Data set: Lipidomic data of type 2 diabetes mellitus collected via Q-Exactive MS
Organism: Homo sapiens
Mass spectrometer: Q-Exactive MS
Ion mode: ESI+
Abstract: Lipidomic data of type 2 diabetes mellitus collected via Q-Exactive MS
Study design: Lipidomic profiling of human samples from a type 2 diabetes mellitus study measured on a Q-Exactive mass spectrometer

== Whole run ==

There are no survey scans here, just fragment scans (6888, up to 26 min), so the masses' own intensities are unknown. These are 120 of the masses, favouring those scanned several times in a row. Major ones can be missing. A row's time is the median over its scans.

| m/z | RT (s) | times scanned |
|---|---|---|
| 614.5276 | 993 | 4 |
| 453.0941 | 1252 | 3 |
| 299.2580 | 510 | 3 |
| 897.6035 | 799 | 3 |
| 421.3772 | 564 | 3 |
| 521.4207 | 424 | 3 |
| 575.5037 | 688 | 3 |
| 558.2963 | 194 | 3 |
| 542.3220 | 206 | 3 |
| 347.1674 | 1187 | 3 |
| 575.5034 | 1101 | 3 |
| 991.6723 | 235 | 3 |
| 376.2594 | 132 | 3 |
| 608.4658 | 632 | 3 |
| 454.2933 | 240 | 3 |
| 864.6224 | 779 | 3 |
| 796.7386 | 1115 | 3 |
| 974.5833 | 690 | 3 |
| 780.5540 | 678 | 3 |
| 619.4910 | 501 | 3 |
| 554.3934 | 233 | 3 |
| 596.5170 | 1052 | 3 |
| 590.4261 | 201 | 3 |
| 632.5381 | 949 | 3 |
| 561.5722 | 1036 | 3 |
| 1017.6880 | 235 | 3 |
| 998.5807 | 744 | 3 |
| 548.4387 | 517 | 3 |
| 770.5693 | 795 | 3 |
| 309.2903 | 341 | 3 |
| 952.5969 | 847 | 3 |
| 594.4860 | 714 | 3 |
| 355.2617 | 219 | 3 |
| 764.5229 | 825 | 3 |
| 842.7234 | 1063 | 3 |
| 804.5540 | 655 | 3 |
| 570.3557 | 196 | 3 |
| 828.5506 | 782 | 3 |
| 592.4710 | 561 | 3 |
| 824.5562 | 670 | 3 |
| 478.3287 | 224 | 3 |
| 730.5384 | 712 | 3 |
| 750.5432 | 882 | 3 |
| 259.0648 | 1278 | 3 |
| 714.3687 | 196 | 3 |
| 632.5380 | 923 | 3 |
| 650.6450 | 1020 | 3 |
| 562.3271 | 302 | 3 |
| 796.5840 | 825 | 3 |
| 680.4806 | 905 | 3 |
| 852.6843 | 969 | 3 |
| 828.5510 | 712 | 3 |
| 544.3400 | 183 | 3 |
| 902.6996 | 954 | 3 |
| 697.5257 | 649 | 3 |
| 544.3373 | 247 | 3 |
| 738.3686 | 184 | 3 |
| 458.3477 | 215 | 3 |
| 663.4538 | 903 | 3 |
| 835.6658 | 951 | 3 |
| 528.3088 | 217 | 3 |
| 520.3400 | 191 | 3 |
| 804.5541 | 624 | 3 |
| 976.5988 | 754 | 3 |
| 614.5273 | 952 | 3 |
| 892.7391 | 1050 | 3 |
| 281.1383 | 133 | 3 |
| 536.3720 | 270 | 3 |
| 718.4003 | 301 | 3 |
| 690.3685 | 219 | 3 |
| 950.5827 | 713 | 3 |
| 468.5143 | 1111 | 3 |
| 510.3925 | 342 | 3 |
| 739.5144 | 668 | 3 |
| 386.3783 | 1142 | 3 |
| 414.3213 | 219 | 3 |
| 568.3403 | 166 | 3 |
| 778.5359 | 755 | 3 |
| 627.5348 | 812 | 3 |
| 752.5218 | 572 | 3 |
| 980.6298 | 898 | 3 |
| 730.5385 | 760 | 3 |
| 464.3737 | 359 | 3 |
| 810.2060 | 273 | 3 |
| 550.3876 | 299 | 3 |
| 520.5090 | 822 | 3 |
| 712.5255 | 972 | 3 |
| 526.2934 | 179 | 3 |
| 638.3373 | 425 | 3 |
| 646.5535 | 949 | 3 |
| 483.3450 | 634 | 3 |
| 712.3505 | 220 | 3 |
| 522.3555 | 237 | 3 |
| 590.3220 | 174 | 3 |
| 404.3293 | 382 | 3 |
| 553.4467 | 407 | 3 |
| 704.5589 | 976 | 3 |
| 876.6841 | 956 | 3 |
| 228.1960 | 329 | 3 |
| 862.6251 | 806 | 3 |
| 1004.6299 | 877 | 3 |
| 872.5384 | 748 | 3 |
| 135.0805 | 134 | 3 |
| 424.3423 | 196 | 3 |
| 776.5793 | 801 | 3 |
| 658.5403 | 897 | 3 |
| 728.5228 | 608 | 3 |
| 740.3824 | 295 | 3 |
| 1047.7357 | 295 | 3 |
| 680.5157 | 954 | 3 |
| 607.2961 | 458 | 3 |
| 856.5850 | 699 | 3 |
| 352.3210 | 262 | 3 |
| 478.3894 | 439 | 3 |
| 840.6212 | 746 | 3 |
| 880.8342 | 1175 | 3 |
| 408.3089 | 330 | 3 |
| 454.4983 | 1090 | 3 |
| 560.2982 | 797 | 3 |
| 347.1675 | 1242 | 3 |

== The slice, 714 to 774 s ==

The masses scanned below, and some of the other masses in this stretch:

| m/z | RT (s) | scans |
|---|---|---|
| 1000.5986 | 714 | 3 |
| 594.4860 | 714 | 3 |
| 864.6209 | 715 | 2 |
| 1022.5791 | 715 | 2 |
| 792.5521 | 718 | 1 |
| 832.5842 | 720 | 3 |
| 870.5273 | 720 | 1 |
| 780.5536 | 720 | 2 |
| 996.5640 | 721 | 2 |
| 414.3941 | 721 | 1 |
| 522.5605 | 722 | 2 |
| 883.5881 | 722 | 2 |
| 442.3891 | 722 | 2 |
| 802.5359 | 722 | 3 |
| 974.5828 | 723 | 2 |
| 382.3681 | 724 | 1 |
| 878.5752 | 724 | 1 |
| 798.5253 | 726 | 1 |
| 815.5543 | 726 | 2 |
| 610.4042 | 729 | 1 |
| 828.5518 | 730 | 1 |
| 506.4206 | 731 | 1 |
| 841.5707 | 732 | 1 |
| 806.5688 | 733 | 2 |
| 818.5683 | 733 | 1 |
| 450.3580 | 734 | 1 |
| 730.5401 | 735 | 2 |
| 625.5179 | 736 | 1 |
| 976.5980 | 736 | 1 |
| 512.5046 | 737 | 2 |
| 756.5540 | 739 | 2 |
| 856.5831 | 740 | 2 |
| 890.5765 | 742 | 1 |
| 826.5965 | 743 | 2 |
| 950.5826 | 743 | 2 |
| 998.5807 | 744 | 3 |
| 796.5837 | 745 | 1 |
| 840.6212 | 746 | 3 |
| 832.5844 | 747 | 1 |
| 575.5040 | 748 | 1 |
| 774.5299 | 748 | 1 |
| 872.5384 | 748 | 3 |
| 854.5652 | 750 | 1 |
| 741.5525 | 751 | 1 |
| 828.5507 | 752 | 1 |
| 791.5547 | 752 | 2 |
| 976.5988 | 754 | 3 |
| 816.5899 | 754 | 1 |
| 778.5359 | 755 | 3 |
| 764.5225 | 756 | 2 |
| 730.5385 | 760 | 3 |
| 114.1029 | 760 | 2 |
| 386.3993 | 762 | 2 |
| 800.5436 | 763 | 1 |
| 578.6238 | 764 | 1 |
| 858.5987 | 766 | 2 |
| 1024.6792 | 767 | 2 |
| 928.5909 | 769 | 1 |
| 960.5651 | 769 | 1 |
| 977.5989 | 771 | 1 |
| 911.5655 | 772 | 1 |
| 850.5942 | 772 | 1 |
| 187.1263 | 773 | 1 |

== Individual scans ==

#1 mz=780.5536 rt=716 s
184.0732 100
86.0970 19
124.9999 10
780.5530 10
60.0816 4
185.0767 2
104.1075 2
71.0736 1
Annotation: phosphatidylcholine; PC 36:5; C44H78NO8P; [M+H]+. Only the total of carbons and double bonds is known.
Peak assignments:
- 86.0970 = C5H12N+
- 124.9999 = C2H6O4P+
- 184.0732 = C5H15NO4P+
- 780.5530 = C44H79NO8P+ precursor

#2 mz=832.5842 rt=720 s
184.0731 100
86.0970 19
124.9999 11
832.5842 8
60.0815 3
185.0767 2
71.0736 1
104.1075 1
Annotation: Lipid: PC 40:7 (C48H82NO8P, [M+H]+).
Peak assignments:
- 86.0970 = C5H12N+
- 124.9999 = C2H6O4P+
- 184.0731 = C5H15NO4P+
- 832.5842 = C48H83NO8P+ precursor

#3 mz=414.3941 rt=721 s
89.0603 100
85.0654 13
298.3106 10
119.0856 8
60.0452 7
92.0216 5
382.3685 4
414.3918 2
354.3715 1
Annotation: Tentative composition C25H52NO3+. Estimated probability 0.82.
Peak assignments:
- 60.0452 = C2H6NO+
- 85.0654 = C5H9O+
- 119.0856 = C9H11+
- 298.3106 = C19H40NO+ (C6H12O2 lost)
- 382.3685 = C24H48NO2+ (CH4O lost)
- 414.3918 = C25H52NO3+ precursor

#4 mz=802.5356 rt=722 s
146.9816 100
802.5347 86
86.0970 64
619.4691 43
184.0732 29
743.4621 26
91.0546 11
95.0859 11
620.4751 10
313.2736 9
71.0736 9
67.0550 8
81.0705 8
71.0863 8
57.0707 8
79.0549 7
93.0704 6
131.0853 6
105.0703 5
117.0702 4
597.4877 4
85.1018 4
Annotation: Appears at about the same time as scan 1, and the two masses fit one molecule, C44H78NO8P, as [M+H]+ there and [M+Na]+ here. That would make the ion C44H78NNaO8P+.
Peak assignments:
- 57.0707 = C4H9+
- 67.0550 = C5H7+
- 71.0863 = C5H11+
- 79.0549 = C6H7+
- 81.0705 = C6H9+
- 85.1018 = C6H13+
- 86.0970 = C5H12N+
- 91.0546 = C7H7+
- 93.0704 = C7H9+
- 95.0859 = C7H11+
- 105.0703 = C8H9+
- 117.0702 = C9H9+
- 131.0853 = C10H11+
- 146.9816 = C2H5NaO4P+
- 619.4691 = C32H69NaO7P+ (C12H9NO lost)
- 802.5347 = C44H78NNaO8P+ precursor

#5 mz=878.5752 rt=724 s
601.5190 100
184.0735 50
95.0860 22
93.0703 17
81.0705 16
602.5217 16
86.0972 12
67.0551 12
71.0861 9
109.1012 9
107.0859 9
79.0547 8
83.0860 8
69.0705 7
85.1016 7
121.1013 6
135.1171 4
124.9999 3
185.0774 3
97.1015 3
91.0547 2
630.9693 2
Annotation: Tentative composition C45H85NO13P+. Estimated probability 0.77.
Peak assignments:
- 67.0551 = C5H7+
- 69.0705 = C5H9+
- 71.0861 = C5H11+
- 79.0547 = C6H7+
- 81.0705 = C6H9+
- 83.0860 = C6H11+
- 85.1016 = C6H13+
- 93.0703 = C7H9+
- 95.0860 = C7H11+
- 107.0859 = C8H11+
- 109.1012 = C8H13+
- 121.1013 = C9H13+
- 184.0735 = C5H15NO4P+

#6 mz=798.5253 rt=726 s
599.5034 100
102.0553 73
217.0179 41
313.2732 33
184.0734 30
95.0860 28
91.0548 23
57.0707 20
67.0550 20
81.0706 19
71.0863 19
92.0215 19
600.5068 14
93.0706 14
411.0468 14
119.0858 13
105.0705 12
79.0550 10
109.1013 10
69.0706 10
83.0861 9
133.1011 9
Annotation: Low-mass fragments fit 119.0858 C9H11+, 109.1013 C8H13+, 105.0705 C8H9+, 102.0553 C4H8NO2+, 95.0860 C7H11+, 93.0706 C7H9+, 91.0548 C7H7+, 83.0861 C6H11+, 81.0706 C6H9+, 79.0550 C6H7+, 71.0863 C5H11+, 69.0706 C5H9+, 67.0550 C5H7+. Possible markers: 91.0548 (benzyl or tropylium).

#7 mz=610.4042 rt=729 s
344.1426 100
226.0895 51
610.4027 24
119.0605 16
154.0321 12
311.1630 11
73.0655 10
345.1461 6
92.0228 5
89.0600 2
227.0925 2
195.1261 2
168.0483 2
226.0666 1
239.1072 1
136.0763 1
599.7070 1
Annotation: Low-mass fragments fit 119.0605 C7H7N2+, 73.0655 C4H9O+.

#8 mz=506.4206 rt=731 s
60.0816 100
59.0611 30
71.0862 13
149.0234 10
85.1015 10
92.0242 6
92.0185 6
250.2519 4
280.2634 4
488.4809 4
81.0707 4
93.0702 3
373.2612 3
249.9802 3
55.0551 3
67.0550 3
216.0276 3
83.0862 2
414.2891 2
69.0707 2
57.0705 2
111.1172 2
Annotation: Low-mass fragments fit 149.0234 C8H5O3+, 92.0242 C4H2N3+, 85.1015 C6H13+, 71.0862 C5H11+, 59.0611 C2H7N2+.

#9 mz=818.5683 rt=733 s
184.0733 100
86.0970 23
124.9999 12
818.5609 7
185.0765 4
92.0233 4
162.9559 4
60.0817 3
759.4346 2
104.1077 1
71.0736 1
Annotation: Composition C47H81NO8P+; not identified further. Estimated probability 0.94.
Peak assignments:
- 86.0970 = C5H12N+
- 124.9999 = C2H6O4P+
- 184.0733 = C5H15NO4P+

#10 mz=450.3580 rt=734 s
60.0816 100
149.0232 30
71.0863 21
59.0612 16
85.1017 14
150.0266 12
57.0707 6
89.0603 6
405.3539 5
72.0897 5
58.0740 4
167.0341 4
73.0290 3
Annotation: Low-mass fragments fit 89.0603 C4H9O2+, 85.1017 C6H13+, 71.0863 C5H11+.

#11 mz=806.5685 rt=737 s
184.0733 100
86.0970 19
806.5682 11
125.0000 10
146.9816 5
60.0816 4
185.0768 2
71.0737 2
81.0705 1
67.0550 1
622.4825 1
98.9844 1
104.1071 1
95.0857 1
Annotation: Lipid PC 38:6 (C46H80NO8P, [M+H]+); chains and positions are not fixed. Estimated probability 0.99.
Peak assignments:
- 86.0970 = C5H12N+
- 125.0000 = C2H6O4P+
- 184.0733 = C5H15NO4P+
- 806.5682 = C46H81NO8P+ precursor

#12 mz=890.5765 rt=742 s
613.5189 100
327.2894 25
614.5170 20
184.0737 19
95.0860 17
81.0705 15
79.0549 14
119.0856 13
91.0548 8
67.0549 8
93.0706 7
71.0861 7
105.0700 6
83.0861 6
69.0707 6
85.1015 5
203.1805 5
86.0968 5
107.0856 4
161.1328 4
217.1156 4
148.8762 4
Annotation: Fragments are those of a phosphatidylinositol. Mass fits PI 37:4, C46H81O13P, as [M+NH4]+.
Peak assignments:
- 67.0549 = C5H7+
- 69.0707 = C5H9+
- 71.0861 = C5H11+
- 79.0549 = C6H7+
- 81.0705 = C6H9+
- 83.0861 = C6H11+
- 85.1015 = C6H13+
- 91.0548 = C7H7+
- 93.0706 = C7H9+
- 95.0860 = C7H11+
- 105.0700 = C8H9+
- 107.0856 = C8H11+
- 119.0856 = C9H11+
- 203.1805 = C15H23+
- 614.5170 = C39H68NO4+

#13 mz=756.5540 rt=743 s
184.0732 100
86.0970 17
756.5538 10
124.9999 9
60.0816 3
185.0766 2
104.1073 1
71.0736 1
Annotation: PC 34:3, C42H78NO8P, [M+H]+; phosphatidylcholine by its class-specific fragments.
Peak assignments:
- 86.0970 = C5H12N+
- 124.9999 = C2H6O4P+
- 184.0732 = C5H15NO4P+
- 756.5538 = C42H79NO8P+ precursor

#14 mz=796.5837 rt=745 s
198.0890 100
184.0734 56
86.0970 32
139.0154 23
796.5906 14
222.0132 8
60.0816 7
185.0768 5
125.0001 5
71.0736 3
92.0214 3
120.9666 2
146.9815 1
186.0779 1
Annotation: Composition C45H83NO8P+; not identified further. Estimated probability 0.98. Likely class: Glycerophospholipids.
Peak assignments:
- 60.0816 = C3H10N+
- 86.0970 = C5H12N+
- 125.0001 = C2H6O4P+
- 139.0154 = C3H8O4P+
- 184.0734 = C5H15NO4P+
- 198.0890 = C6H17NO4P+
- 796.5906 = C45H83NO8P+ precursor

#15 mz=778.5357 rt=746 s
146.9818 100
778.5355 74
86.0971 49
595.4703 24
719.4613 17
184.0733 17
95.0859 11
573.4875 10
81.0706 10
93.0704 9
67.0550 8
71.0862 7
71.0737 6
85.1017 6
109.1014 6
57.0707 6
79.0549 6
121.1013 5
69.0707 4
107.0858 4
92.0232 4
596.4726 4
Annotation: C42H78NNaO8P+; most likely C42H78NO8P as [M+Na]+. No structure assigned. Estimated probability 0.94.
Peak assignments:
- 57.0707 = C4H9+
- 67.0550 = C5H7+
- 69.0707 = C5H9+
- 71.0862 = C5H11+
- 79.0549 = C6H7+
- 81.0706 = C6H9+
- 85.1017 = C6H13+
- 86.0971 = C5H12N+
- 93.0704 = C7H9+
- 95.0859 = C7H11+
- 109.1014 = C8H13+
- 121.1013 = C9H13+
- 146.9818 = C2H5NaO4P+
- 573.4875 = C35H66NaO4+
- 778.5355 = C42H78NNaO8P+ precursor

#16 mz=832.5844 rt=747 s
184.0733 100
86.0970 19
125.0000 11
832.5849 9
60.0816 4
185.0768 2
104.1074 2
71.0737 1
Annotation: Level 3: PC 40:7 | C48H82NO8P | [M+H]+.
Peak assignments:
- 60.0816 = C3H10N+
- 86.0970 = C5H12N+
- 125.0000 = C2H6O4P+
- 184.0733 = C5H15NO4P+
- 832.5849 = C48H83NO8P+ precursor

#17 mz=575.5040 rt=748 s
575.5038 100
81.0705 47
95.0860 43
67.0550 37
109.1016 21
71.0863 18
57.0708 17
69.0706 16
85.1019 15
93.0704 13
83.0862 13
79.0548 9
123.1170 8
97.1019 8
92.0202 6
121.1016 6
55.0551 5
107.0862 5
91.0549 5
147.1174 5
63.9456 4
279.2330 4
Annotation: Composition C37H67O4+; not identified further. Estimated probability 1.00. Likely class: Glycerolipids.
Peak assignments:
- 55.0551 = C4H7+
- 57.0708 = C4H9+
- 67.0550 = C5H7+
- 69.0706 = C5H9+
- 71.0863 = C5H11+
- 79.0548 = C6H7+
- 81.0705 = C6H9+
- 83.0862 = C6H11+
- 85.1019 = C6H13+
- 91.0549 = C7H7+
- 93.0704 = C7H9+
- 95.0860 = C7H11+
- 97.1019 = C7H13+
- 107.0862 = C8H11+
- 109.1016 = C8H13+
- 121.1016 = C9H13+
- 123.1170 = C9H15+
- 147.1174 = C11H15+
- 279.2330 = C18H31O2+
- 575.5038 = C37H67O4+ precursor

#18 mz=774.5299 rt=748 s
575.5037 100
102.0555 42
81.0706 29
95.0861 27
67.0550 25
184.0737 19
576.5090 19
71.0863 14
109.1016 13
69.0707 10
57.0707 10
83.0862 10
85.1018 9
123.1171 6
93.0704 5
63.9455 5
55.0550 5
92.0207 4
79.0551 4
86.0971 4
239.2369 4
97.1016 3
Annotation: C41H77NO10P+; most likely C41H76NO10P as [M+H]+. No structure assigned. Estimated probability 0.97. Likely class: Glycerophospholipids.
Peak assignments:
- 55.0550 = C4H7+
- 57.0707 = C4H9+
- 67.0550 = C5H7+
- 69.0707 = C5H9+
- 71.0863 = C5H11+
- 79.0551 = C6H7+
- 81.0706 = C6H9+
- 83.0862 = C6H11+
- 85.1018 = C6H13+
- 93.0704 = C7H9+
- 95.0861 = C7H11+
- 102.0555 = C4H8NO2+
- 109.1016 = C8H13+
- 123.1171 = C9H15+
- 184.0737 = C5H15NO4P+
- 575.5037 = C37H67O4+ (C4H10NO6P lost)

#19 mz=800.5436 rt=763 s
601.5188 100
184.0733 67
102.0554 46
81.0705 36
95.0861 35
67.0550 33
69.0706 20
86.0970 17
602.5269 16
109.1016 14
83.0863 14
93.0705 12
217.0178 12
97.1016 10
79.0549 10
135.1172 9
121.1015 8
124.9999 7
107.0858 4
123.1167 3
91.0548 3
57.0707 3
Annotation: C43H79NO10P+; most likely C43H78NO10P as [M+H]+. No structure assigned. Estimated probability 0.93. Likely class: Glycerophospholipids.
Peak assignments:
- 67.0550 = C5H7+
- 69.0706 = C5H9+
- 79.0549 = C6H7+
- 81.0705 = C6H9+
- 83.0863 = C6H11+
- 86.0970 = C5H12N+
- 93.0705 = C7H9+
- 95.0861 = C7H11+
- 97.1016 = C7H13+
- 102.0554 = C4H8NO2+
- 107.0858 = C8H11+
- 109.1016 = C8H13+
- 121.1015 = C9H13+
- 124.9999 = C2H6O4P+
- 135.1172 = C10H15+
- 184.0733 = C5H15NO4P+
Ranked candidates for C43H78NO10P [M+H]+:
- CCCCCC=CCC=CCCCCCCCC(=O)OC(COC(=O)CCCCCCCC=CCCCCCCCC)COP(=O)(O)OCCNCC(=O)O (in silico): 0.17
- something else: 0.83

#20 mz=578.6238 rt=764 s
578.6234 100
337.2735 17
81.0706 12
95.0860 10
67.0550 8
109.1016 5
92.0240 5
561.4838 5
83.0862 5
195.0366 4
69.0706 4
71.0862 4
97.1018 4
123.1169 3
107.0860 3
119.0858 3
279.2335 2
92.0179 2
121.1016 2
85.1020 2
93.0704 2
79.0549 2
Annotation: Tentative composition C39H80NO+. This scan alone may not settle the call. Estimated probability 0.75.
Peak assignments:
- 67.0550 = C5H7+
- 69.0706 = C5H9+
- 71.0862 = C5H11+
- 79.0549 = C6H7+
- 81.0706 = C6H9+
- 83.0862 = C6H11+
- 85.1020 = C6H13+
- 93.0704 = C7H9+
- 95.0860 = C7H11+
- 97.1018 = C7H13+
- 107.0860 = C8H11+
- 109.1016 = C8H13+
- 121.1016 = C9H13+
- 123.1169 = C9H15+
- 578.6234 = C39H80NO+ precursor

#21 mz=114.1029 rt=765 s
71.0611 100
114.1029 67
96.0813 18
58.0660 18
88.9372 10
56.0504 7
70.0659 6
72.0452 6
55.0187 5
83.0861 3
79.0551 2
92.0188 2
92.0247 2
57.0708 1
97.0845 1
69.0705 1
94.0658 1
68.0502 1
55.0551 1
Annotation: C5H12N3+; most likely C5H11N3 as [M+H]+. No structure assigned. Estimated probability 0.73.
Peak assignments:
- 56.0504 = C3H6N+ (C2H6N2 lost)
- 58.0660 = C3H8N+ (C2H4N2 lost)
- 70.0659 = C4H8N+ (CH4N2 lost)
- 71.0611 = C3H7N2+ (C2H5N lost)
- 114.1029 = C5H12N3+ precursor

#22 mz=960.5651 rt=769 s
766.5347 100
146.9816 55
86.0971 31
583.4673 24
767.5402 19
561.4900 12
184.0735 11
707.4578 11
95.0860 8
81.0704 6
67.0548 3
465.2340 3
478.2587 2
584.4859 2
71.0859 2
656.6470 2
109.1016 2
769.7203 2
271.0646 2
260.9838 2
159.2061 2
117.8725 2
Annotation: Low-mass fragments fit 95.0860 C7H11+, 86.0971 C5H12N+, 81.0704 C6H9+.

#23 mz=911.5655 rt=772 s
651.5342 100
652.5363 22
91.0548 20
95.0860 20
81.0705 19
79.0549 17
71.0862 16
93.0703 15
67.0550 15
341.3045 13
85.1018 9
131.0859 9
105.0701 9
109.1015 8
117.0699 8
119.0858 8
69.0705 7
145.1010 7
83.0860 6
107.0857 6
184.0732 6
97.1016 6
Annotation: Likely the lipid PI 40:6 (C49H83O13P, [M+H]+). This scan alone may not settle the call. Estimated probability 0.81.
Peak assignments:
- 67.0550 = C5H7+
- 69.0705 = C5H9+
- 71.0862 = C5H11+
- 79.0549 = C6H7+
- 81.0705 = C6H9+
- 83.0860 = C6H11+
- 85.1018 = C6H13+
- 91.0548 = C7H7+
- 93.0703 = C7H9+
- 95.0860 = C7H11+
- 97.1016 = C7H13+
- 105.0701 = C8H9+
- 107.0857 = C8H11+
- 109.1015 = C8H13+
- 117.0699 = C9H9+
- 119.0858 = C9H11+
- 131.0859 = C10H11+
- 145.1010 = C11H13+
- 651.5342 = C36H76O7P+

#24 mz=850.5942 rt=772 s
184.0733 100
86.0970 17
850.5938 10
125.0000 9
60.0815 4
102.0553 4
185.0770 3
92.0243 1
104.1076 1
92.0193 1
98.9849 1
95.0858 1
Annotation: A weak lead: PC 40:6;O, C48H84NO9P, [M+H]+. Estimated probability 0.68.
Peak assignments:
- 60.0815 = C3H10N+
- 86.0970 = C5H12N+
- 102.0553 = C4H8NO2+
- 125.0000 = C2H6O4P+
- 184.0733 = C5H15NO4P+
- 850.5938 = C48H85NO9P+ precursor

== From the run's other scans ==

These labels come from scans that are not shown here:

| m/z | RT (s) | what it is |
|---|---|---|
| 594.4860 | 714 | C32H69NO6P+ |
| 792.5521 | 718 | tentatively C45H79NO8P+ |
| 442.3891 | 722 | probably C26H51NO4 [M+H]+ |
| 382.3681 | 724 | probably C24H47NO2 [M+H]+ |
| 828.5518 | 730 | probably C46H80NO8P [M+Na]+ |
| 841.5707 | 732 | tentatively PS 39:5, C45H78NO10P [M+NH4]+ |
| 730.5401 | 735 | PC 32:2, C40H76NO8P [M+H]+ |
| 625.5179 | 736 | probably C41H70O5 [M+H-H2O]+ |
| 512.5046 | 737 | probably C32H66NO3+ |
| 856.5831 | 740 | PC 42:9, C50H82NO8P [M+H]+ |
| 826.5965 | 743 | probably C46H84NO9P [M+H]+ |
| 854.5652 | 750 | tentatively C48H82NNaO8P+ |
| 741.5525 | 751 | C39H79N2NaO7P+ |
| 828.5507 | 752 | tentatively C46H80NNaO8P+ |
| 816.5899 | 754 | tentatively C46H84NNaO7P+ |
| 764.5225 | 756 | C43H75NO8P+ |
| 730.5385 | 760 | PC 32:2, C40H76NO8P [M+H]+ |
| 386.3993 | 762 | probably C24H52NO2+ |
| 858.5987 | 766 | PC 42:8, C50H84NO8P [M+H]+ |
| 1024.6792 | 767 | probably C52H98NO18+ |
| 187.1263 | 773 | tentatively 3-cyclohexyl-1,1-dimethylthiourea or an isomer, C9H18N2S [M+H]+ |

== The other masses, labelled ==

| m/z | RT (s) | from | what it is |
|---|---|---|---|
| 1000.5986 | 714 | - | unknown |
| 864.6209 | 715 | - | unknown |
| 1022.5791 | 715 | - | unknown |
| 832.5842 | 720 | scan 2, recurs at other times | PC 40:7, C48H82NO8P [M+H]+ (perhaps background, or a peak's tail) |
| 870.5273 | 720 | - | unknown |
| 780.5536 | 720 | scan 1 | PC 36:5, C44H78NO8P [M+H]+ |
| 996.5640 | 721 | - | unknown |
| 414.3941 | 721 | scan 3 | tentatively C25H52NO3+ |
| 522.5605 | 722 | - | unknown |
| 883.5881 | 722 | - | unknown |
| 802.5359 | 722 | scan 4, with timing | probably [M+Na]+ of the molecule that gives 780.5536 (PC 36:5) |
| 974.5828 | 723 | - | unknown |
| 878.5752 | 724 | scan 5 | tentatively C45H85NO13P+ |
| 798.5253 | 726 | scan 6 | unknown |
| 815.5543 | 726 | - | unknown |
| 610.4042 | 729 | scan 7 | unknown |
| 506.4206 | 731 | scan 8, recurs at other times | unknown (perhaps background, or a peak's tail) |
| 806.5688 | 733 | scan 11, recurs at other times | PC 38:6, C46H80NO8P [M+H]+ (perhaps background, or a peak's tail) |
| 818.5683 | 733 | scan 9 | C47H81NO8P+ |
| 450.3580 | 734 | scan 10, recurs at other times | unknown (perhaps background, or a peak's tail) |
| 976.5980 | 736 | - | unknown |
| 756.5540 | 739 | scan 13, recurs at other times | PC 34:3, C42H78NO8P [M+H]+ (perhaps background, or a peak's tail) |
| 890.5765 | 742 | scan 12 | PI 37:4, C46H81O13P [M+NH4]+ |
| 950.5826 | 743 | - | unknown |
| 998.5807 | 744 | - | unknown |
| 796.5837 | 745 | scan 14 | C45H83NO8P+ |
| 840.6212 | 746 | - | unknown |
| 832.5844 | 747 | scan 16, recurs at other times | PC 40:7, C48H82NO8P [M+H]+ (perhaps background, or a peak's tail) |
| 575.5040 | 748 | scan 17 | C37H67O4+ |
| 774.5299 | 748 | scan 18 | probably C41H76NO10P [M+H]+ |
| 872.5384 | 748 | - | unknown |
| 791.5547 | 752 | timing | probably [M+NH4]+ of the molecule that gives 774.5299 (C41H76NO10P) |
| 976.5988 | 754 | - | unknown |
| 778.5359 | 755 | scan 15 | probably C42H78NO8P [M+Na]+ |
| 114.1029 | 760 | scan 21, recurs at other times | probably C5H11N3 [M+H]+ (perhaps background, or a peak's tail) |
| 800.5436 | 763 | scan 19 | probably C43H78NO10P [M+H]+ |
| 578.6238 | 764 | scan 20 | tentatively C39H80NO+ |
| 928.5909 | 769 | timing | probably [M+NH4]+ of the molecule that gives 911.5655 (likely PI 40:6) |
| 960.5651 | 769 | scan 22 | unknown |
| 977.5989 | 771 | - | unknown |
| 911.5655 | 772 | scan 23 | likely PI 40:6, C49H83O13P [M+H]+ |
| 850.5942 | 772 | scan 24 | tentatively PC 40:6;O, C48H84NO9P [M+H]+ |

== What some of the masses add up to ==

- At 720 s, 2 masses probably come from one molecule, PC 36:5 (C44H78NO8P): 780.5536 [M+H]+ and 802.5359 [M+Na]+.
- At 748 s, 2 masses probably come from one molecule, C41H76NO10P: 774.5299 [M+H]+ and 791.5547 [M+NH4]+.
- At 772 s, 2 masses probably come from one molecule, likely PI 40:6 (C49H83O13P): 911.5655 [M+H]+ and 928.5909 [M+NH4]+.